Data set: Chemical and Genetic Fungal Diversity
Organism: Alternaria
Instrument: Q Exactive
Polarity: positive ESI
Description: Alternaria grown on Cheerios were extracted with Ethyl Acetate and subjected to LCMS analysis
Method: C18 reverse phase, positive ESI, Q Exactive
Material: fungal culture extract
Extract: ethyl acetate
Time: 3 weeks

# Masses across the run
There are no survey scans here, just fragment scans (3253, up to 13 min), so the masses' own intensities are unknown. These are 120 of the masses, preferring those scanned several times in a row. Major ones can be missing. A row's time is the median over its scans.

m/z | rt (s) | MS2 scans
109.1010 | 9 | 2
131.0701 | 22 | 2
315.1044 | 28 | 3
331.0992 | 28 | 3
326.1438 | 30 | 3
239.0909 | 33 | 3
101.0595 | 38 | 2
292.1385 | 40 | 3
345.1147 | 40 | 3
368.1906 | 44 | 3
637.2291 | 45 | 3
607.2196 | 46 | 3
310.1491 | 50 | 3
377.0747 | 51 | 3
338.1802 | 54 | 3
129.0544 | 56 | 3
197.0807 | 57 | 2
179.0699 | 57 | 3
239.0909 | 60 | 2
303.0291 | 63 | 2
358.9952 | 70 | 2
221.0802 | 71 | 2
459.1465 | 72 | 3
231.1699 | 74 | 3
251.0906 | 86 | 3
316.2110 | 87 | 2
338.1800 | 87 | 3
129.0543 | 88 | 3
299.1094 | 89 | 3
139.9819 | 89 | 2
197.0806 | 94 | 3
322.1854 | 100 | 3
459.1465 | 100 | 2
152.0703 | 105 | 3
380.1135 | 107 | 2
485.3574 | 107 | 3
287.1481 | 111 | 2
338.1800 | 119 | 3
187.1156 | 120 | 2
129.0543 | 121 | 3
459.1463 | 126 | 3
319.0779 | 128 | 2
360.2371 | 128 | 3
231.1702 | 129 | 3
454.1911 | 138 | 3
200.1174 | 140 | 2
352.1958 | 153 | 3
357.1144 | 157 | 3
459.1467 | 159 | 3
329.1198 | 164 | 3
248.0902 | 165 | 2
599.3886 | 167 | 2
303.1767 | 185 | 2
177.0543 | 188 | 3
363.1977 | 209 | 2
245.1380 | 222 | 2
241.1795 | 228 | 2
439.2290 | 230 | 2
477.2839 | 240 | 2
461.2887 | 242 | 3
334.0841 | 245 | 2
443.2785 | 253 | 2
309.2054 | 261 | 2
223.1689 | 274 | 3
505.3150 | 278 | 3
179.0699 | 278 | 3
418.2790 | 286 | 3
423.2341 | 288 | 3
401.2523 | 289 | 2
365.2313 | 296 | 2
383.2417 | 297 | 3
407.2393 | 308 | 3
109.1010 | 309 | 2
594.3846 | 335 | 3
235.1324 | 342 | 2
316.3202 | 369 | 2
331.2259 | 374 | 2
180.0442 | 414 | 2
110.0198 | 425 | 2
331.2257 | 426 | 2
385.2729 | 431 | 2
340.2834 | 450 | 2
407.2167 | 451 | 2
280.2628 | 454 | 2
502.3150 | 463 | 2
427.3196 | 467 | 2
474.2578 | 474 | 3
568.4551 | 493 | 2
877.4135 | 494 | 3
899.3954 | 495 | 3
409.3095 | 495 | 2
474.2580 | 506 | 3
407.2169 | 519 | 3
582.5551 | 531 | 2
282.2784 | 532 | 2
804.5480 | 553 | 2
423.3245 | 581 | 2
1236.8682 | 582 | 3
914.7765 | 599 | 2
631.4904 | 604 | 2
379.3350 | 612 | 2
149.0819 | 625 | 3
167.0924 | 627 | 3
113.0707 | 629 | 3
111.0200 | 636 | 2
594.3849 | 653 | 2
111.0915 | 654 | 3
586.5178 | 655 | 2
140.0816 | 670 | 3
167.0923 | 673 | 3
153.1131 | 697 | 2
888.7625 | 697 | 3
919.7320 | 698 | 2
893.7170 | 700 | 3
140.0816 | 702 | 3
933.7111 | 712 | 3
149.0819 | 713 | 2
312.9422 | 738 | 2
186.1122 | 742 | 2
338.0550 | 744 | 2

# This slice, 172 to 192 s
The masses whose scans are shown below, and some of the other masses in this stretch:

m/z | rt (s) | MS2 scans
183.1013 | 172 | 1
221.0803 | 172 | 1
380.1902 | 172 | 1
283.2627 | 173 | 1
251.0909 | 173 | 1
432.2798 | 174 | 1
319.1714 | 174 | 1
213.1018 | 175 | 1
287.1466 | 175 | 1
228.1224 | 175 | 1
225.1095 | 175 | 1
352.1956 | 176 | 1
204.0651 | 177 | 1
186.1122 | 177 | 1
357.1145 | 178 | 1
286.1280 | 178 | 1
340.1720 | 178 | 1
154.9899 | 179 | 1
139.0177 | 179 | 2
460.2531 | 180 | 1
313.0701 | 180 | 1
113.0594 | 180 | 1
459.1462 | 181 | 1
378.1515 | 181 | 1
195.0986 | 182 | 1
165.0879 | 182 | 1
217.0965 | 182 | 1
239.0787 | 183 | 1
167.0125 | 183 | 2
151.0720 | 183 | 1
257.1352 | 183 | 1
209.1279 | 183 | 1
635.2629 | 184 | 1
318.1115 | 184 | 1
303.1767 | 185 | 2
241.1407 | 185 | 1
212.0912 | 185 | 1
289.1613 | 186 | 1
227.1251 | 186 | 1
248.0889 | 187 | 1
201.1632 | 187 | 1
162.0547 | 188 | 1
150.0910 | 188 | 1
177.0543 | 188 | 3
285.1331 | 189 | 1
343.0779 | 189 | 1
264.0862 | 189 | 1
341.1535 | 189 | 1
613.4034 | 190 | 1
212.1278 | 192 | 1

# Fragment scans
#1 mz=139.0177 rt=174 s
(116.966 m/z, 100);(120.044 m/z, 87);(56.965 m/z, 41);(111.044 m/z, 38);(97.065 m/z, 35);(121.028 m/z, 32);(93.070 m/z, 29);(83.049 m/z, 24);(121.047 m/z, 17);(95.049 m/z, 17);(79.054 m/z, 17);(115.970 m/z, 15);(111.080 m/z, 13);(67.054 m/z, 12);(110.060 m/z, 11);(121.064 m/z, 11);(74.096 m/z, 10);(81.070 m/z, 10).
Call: No confident formula. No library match.

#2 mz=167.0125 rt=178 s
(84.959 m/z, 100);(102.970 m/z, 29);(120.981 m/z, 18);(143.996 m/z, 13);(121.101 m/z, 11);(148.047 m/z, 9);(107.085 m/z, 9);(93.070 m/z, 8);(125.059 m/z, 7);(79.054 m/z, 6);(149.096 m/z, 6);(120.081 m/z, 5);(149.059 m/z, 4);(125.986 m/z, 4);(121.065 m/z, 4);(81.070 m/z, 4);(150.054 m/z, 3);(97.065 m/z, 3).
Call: Reads as inorganic or metal-containing ion. Confidence 0.80.

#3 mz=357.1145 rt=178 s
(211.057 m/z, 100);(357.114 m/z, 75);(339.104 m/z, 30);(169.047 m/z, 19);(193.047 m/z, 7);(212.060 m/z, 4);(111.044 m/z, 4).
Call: Ion C14H22NaO9+, likely [M+Na]+ of C14H22O9; structure open. Confidence 0.98.
Fragment ions:
  m/z 357.114 C14H22NaO9+ (precursor)
  m/z 339.104 C14H20NaO8+ (loss of H2O)
  m/z 211.057 C8H12NaO5+
  m/z 193.047 C8H10NaO4+
  m/z 169.047 C6H10NaO4+

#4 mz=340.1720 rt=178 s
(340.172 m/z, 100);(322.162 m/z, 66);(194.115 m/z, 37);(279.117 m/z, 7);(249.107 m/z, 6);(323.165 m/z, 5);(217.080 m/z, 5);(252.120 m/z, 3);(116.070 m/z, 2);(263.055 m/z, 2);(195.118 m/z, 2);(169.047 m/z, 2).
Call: Mass differences fit H2O to 322.162, C6H10O4 to 194.115. Candidate ion formulas, none certain: C15H27NNaO6+ 0.24. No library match.

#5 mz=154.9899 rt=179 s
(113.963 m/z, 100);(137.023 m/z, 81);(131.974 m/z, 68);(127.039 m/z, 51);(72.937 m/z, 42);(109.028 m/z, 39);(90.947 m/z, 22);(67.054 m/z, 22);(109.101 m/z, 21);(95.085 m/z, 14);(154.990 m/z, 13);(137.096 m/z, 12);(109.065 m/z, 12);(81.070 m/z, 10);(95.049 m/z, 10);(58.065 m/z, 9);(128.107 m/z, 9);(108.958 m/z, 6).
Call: Reads as iron adduct ion (FeC4H7N2O+). Confidence 0.93.

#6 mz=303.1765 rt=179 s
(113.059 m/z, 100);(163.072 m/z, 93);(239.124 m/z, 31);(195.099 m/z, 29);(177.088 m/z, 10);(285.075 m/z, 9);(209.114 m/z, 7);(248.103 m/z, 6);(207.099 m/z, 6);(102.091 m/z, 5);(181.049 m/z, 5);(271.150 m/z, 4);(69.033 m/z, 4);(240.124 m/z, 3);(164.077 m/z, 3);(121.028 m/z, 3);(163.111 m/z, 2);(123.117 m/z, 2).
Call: Ion formula probably C11H23N6O4+. Confidence 0.69.
Fragment ions:
  m/z 271.150 C10H19N6O3+ (loss of CH4O)
  m/z 239.124 C9H15N6O2+
  m/z 209.114 C8H13N6O+
  m/z 207.099 C8H11N6O+
  m/z 163.072 C6H7N6+
  m/z 113.059 C6H9O2+
  m/z 102.091 C5H12NO+
  m/z 69.033 C4H5O+

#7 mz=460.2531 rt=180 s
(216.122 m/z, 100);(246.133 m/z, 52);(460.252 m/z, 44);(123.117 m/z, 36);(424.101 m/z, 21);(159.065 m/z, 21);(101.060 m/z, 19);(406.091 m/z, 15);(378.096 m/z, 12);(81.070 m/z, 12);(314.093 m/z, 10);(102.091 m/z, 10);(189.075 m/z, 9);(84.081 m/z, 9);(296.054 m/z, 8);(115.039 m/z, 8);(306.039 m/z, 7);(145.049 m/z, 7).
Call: Ion C22H38NO9+, likely [M+H]+ of C22H37NO9; structure open. Confidence 0.79.
Fragment ions:
  m/z 460.252 C22H38NO9+ (precursor)
  m/z 246.133 C11H20NO5+
  m/z 216.122 C10H18NO4+
  m/z 189.075 C8H13O5+
  m/z 159.065 C7H11O4+
  m/z 145.049 C6H9O4+
  m/z 123.117 C9H15+
  m/z 115.039 C5H7O3+
  m/z 102.091 C5H12NO+
  m/z 101.060 C5H9O2+
  m/z 84.081 C5H10N+
  m/z 81.070 C6H9+
Structure candidates for C22H37NO9 [M+H]+, most likely first:
  COC(=O)CCC(=O)OC1CC(C)(C)N(CCOC(=O)CCC(=O)OCCO)C(C)(C)C1 (in silico) (20%)
  none of these (80%)

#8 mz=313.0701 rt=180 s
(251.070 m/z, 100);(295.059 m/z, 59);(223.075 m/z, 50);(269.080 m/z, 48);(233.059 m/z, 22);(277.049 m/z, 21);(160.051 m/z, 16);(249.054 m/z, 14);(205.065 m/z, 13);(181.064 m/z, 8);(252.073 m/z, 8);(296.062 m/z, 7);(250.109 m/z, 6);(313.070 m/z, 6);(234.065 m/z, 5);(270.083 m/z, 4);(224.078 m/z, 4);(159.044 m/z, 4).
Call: [M+H]+ of C17H12O6. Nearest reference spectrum 4-(3,4-dihydroxyphenyl)-6,7-dihydroxynaphthalene-2-carboxylic acid, O=C(O)c1cc(-c2ccc(O)c(O)c2)c2cc(O)c(O)cc2c1; the fit is partial, so an isomer is as likely.
Fragment ions:
  m/z 313.070 C17H13O6+ (precursor)
  m/z 295.059 C17H11O5+ (loss of H2O)
  m/z 277.049 C17H9O4+ (loss of 2 H2O)
  m/z 269.080 C16H13O4+ (loss of CO2)
  m/z 251.070 C16H11O3+ (loss of CH2O3)
  m/z 249.054 C16H9O3+ (loss of CH2O2 + H2O)
  m/z 233.059 C16H9O2+ (loss of CH4O4)
  m/z 223.075 C15H11O2+ (loss of C2H2O4)
  m/z 205.065 C15H9O+
  m/z 181.064 C13H9O+
  m/z 160.051 C10H8O2+•
  m/z 159.044 C10H7O2+

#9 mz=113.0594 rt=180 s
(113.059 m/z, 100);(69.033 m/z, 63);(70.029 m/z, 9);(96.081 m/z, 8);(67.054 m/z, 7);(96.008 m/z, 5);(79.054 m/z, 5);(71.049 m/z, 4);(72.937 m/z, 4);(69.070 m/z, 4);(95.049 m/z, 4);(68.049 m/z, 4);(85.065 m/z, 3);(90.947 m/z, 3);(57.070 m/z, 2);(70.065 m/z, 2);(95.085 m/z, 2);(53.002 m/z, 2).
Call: Ion formula C6H9O2+; adduct and structure open. Confidence 1.00.
Fragment ions:
  m/z 113.059 C6H9O2+ (precursor)
  m/z 95.049 C6H7O+ (loss of H2O)
  m/z 85.065 C5H9O+ (loss of CO)
  m/z 71.049 C4H7O+ (loss of C2H2O)
  m/z 69.070 C5H9+ (loss of CO2)
  m/z 69.033 C4H5O+ (loss of C2H4O)
  m/z 67.054 C5H7+ (loss of CH2O2)
Structure candidates for C6H10O3 [M+H-H2O]+, most likely first:
  (Hydroxyethyl)methacrylate, C=C(C)C(=O)OCCO (14%)
  none of these (86%)

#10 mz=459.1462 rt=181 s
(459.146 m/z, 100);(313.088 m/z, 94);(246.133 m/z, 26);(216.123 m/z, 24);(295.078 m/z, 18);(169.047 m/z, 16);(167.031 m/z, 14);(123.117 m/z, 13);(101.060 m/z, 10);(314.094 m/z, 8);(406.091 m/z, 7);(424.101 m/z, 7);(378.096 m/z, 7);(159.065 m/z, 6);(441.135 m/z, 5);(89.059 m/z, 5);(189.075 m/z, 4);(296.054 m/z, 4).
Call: Ion formula probably C18H28NaO12+. Confidence 0.87.
Fragment ions:
  m/z 459.146 C18H28NaO12+ (precursor)
  m/z 441.135 C18H26NaO11+ (loss of H2O)
  m/z 313.088 C12H18NaO8+
  m/z 295.078 C12H16NaO7+
  m/z 189.075 C8H13O5+
  m/z 169.047 C6H10NaO4+
  m/z 167.031 C6H8NaO4+
  m/z 159.065 C7H11O4+
  m/z 123.117 C9H15+
  m/z 101.060 C5H9O2+
  m/z 89.059 C4H9O2+

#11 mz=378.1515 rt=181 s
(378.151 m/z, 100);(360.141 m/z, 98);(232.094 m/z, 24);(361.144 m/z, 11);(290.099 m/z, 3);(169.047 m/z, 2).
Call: Ion C17H25NNaO7+, likely [M+Na]+ of C17H25NO7; structure open. Confidence 0.87.
Fragment ions:
  m/z 378.151 C17H25NNaO7+ (precursor)
  m/z 360.141 C17H23NNaO6+ (loss of H2O)
  m/z 232.094 C11H15NNaO3+

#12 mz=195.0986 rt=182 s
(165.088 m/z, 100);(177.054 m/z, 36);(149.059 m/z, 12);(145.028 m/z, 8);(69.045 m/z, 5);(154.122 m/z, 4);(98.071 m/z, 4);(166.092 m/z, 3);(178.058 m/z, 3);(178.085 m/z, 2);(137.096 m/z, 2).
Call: Mass differences fit CH2O to 165.088. No confident formula. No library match.

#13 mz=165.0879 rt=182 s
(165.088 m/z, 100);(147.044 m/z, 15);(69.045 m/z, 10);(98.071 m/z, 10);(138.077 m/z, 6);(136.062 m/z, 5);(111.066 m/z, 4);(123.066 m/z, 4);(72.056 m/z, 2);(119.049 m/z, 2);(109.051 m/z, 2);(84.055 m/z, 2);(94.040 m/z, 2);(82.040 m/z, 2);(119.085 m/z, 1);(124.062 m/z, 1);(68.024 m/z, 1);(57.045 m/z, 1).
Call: Ion formula C6H9N6+; adduct and structure open. Possibly formed in the source. Confidence 0.98.
Fragment ions:
  m/z 165.088 C6H9N6+ (precursor)
  m/z 138.077 C5H8N5+ (loss of HCN)
  m/z 136.062 C5H6N5+ (loss of CH3N)
  m/z 123.066 C5H7N4+ (loss of CH2N2)
  m/z 111.066 C4H7N4+ (loss of C2H2N2)
  m/z 109.051 C4H5N4+ (loss of C2H4N2)
  m/z 98.071 C4H8N3+ (loss of C2HN3)
  m/z 94.040 C4H4N3+ (loss of C2H5N3)
  m/z 84.055 C3H6N3+ (loss of C3H3N3)
  m/z 82.040 C3H4N3+ (loss of C3H5N3)
  m/z 69.045 C3H5N2+ (loss of C3H4N4)
  m/z 57.045 C2H5N2+

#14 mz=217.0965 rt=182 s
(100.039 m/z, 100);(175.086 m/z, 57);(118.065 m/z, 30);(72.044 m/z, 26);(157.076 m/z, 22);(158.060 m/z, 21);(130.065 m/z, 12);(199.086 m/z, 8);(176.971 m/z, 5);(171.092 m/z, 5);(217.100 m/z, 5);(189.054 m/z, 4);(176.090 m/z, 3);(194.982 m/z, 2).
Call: [M+H]+ of C12H12N2O2, probably N-Acetyl-beta-oxotryptamine, CC(=O)NCC(=O)c1c[nH]c2ccccc12. Confidence 0.70.
Fragment ions:
  m/z 199.086 C12H11N2O+ (loss of H2O)
  m/z 175.086 C10H11N2O+ (loss of C2H2O)
  m/z 171.092 C11H11N2+ (loss of CH2O2)
  m/z 158.060 C10H8NO+ (*CC(=O)c1c[nH]c2ccccc12)
  m/z 157.076 C10H9N2+ (loss of C2H4O2)
  m/z 130.065 C9H8N+ indolylmethyl (quinolinium)
  m/z 118.065 C8H8N+ (*c1c[nH]c2ccccc12)
  m/z 100.039 C4H6NO2+ (*C(=O)CNC(C)=O)
  m/z 72.044 C3H6NO+
Structure candidates for C12H12N2O2 [M+H]+, most likely first:
  N-Acetyl-beta-oxotryptamine, CC(=O)NCC(=O)c1c[nH]c2ccccc12 (70%)
  N-[(1S)-1-(1H-indol-3-yl)-2-oxoethyl]acetamide, CC(=O)NC(C=O)c1c[nH]c2ccccc12 (4%)
  none of these (26%)

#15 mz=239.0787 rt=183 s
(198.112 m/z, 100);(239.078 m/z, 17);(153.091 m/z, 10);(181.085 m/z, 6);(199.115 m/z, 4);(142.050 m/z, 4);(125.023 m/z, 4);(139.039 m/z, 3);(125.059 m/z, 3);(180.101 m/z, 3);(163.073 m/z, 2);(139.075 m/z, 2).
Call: Elutes with scan 14, and together they fit one molecule, C12H12N2O2, as [M+H]+ there and [M+Na]+ here. The ion is then C12H12N2NaO2+.

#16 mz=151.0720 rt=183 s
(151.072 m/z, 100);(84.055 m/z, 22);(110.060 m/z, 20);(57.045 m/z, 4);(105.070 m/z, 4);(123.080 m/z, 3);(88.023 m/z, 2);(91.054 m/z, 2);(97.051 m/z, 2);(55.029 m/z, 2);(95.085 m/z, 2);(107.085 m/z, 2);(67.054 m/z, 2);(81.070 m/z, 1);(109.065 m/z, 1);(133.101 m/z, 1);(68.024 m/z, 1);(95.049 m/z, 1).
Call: Small ions: 110.060 C6H8NO+, 109.065 C7H9O+, 97.051 C3H5N4+, 95.085 C7H11+, 95.049 C6H7O+, 84.055 C3H6N3+, 81.070 C6H9+, 68.024 C2H2N3+, 67.054 C5H7+, 57.045 C2H5N2+. No confident formula. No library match.

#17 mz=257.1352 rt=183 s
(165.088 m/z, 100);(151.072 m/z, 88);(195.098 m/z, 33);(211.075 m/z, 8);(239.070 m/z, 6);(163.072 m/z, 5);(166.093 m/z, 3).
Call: Ion formula probably C9H17N6O3+. Confidence 0.64.
Fragment ions:
  m/z 195.098 C7H11N6O+ (loss of C2H6O2)
  m/z 165.088 C6H9N6+ (loss of C3H8O3)
  m/z 163.072 C6H7N6+
Structure candidates for C9H16N6O3 [M+H]+, most likely first:
  COCNc1nc(NCC=O)nc(NCOC)n1 (11%)
  N-[4,6-bis(methoxymethylamino)-1,3,5-triazin-2-yl]acetamide, COCNc1nc(NCOC)nc(NC(C)=O)n1 (5%)
  none of these (84%)

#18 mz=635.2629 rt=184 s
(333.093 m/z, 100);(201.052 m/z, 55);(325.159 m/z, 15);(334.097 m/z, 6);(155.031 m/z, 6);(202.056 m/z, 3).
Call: No confident formula. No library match.

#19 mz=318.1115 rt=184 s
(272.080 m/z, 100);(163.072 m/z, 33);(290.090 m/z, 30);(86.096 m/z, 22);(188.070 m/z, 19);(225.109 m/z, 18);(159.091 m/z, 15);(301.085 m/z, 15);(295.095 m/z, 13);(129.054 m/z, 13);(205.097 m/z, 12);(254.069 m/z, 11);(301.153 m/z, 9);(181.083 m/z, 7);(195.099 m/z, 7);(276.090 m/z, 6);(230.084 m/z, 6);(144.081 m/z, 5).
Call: Mass differences fit NH3 to 301.085. Small ions: 159.091 C10H11N2+, 144.081 C10H10N+, 129.054 C6H9O3+, 86.096 C5H12N+. Commonly read as 159.091 (tryptophan immonium), 86.096 (leucine or isoleucine immonium), though other structures fit. No confident formula. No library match.

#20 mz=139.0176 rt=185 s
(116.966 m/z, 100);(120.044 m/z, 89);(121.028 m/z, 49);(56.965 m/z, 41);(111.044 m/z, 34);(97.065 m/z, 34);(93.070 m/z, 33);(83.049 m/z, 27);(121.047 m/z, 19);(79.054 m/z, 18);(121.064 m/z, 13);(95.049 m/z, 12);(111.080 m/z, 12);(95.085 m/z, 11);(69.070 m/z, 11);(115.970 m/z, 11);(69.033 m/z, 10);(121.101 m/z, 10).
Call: No confident formula. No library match.

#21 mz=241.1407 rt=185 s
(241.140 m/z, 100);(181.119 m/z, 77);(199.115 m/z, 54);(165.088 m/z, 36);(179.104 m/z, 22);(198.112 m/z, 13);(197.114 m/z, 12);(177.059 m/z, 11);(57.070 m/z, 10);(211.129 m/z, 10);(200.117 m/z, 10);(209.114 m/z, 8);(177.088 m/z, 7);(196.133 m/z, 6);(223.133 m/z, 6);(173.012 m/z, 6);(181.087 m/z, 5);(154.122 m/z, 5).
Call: Mass differences fit CH2O to 211.129, CH4O to 209.114, C2H4O2 to 181.119. Small ions: 57.070 C4H9+. No confident formula. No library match.

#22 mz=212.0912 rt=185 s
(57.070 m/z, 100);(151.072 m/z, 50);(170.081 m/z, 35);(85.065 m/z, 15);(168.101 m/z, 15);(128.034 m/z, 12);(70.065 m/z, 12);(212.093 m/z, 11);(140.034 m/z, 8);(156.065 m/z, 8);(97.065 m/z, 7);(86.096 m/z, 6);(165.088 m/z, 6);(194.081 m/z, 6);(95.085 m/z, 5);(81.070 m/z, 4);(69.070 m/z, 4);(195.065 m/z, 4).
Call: Ion C10H14NO4+, likely [M+H]+ of C10H13NO4; structure open. Confidence 0.85.
Fragment ions:
  m/z 212.093 C10H14NO4+ (precursor)
  m/z 194.081 C10H12NO3+ (loss of H2O)
  m/z 170.081 C8H12NO3+ (loss of C2H2O)
  m/z 168.101 C9H14NO2+ (loss of CO2)
  m/z 156.065 C7H10NO3+ (loss of C3H4O)
  m/z 140.034 C6H6NO3+ (loss of C4H8O)
  m/z 128.034 C5H6NO3+ (loss of C5H8O)
  m/z 97.065 C6H9O+
  m/z 95.085 C7H11+
  m/z 85.065 C5H9O+
  m/z 81.070 C6H9+
  m/z 70.065 C4H8N+
  m/z 57.070 C4H9+

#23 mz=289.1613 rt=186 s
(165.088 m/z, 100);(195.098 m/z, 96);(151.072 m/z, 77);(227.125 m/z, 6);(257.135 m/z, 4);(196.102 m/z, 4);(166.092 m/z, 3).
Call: Ion formula C10H21N6O4+; adduct and structure open. Confidence 0.95.
Fragment ions:
  m/z 257.135 C9H17N6O3+ (loss of CH4O)
  m/z 227.125 C8H15N6O2+ (loss of C2H6O2)
  m/z 195.098 C7H11N6O+

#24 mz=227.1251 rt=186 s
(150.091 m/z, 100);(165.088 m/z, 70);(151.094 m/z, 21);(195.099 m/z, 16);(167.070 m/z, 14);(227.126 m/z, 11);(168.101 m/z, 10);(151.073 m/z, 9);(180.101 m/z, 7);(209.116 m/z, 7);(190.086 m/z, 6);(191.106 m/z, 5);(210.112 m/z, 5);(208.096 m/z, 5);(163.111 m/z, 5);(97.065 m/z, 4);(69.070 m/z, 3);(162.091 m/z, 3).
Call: Mass differences fit CH4O to 195.099. Small ions: 150.091 C9H12NO+. No confident formula. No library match.

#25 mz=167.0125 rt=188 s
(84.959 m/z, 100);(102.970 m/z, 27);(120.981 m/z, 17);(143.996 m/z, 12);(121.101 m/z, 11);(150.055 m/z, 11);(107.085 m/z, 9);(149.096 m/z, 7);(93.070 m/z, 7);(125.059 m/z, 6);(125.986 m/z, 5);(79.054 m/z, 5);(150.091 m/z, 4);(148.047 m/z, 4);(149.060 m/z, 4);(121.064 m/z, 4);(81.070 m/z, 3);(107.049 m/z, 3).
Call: Reads as inorganic or metal-containing ion. Confidence 0.80.

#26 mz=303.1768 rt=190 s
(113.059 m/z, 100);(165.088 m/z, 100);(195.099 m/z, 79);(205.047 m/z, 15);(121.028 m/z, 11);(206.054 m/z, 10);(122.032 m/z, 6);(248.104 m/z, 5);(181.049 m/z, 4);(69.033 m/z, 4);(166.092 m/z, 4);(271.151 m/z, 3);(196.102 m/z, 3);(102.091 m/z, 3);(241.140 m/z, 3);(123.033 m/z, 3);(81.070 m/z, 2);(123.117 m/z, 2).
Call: Ion formula C11H23N6O4+; adduct and structure open. Confidence 0.90.
Fragment ions:
  m/z 165.088 C6H9N6+
  m/z 121.028 C7H5O2+
  m/z 113.059 C6H9O2+

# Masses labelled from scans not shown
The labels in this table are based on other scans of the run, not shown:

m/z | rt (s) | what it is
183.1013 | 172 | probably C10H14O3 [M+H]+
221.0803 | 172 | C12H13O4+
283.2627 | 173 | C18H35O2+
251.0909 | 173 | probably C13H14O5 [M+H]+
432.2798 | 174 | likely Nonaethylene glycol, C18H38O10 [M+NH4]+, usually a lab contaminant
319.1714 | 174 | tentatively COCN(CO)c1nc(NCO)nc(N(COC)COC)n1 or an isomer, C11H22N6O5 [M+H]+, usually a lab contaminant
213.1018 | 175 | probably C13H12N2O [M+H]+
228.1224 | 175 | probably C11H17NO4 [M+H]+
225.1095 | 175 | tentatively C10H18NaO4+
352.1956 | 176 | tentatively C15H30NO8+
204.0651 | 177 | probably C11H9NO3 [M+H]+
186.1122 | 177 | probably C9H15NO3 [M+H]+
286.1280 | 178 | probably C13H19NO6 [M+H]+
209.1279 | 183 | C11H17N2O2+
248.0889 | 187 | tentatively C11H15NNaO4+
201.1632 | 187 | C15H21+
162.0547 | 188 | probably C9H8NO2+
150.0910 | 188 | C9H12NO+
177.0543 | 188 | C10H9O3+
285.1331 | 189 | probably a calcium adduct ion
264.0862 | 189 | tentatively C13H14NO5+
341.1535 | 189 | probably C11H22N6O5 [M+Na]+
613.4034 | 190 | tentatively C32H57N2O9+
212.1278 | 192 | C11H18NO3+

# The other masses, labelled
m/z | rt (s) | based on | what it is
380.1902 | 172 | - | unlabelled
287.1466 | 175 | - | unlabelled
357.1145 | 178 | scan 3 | probably C14H22O9 [M+Na]+
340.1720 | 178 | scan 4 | unlabelled
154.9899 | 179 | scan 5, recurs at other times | probably an iron adduct ion (perhaps background, or a peak's tail)
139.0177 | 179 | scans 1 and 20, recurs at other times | unlabelled (perhaps background, or a peak's tail)
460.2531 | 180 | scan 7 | probably C22H37NO9 [M+H]+
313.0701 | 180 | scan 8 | tentatively 4-(3,4-dihydroxyphenyl)-6,7-dihydroxynaphthalene-2-carboxylic acid or an isomer, C17H12O6 [M+H]+
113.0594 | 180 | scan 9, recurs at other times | C6H9O2+ (perhaps background, or a peak's tail)
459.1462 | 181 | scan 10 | tentatively C18H28NaO12+
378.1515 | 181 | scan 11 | probably C17H25NO7 [M+Na]+
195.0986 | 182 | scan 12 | unlabelled
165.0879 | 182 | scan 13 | C6H9N6+
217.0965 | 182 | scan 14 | likely N-Acetyl-beta-oxotryptamine, C12H12N2O2 [M+H]+
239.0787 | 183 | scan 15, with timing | probably [M+Na]+ of the molecule that gives 217.0965 (likely N-Acetyl-beta-oxotryptamine)
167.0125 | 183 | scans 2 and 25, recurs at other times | probably an inorganic or metal-containing ion (perhaps background, or a peak's tail)
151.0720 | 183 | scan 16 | unlabelled
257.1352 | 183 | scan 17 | tentatively C9H17N6O3+
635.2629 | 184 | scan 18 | unlabelled
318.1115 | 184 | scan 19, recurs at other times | unlabelled (perhaps background, or a peak's tail)
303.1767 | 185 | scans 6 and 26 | tentatively C11H23N6O4+
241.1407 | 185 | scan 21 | unlabelled
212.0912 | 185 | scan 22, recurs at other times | probably C10H13NO4 [M+H]+ (perhaps background, or a peak's tail)
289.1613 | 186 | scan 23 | C10H21N6O4+
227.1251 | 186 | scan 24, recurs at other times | unlabelled (perhaps background, or a peak's tail)
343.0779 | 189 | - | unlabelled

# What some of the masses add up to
- At 182 s, 2 masses probably come from one molecule, likely N-Acetyl-beta-oxotryptamine (C12H12N2O2): 217.0965 [M+H]+ and 239.0787 [M+Na]+.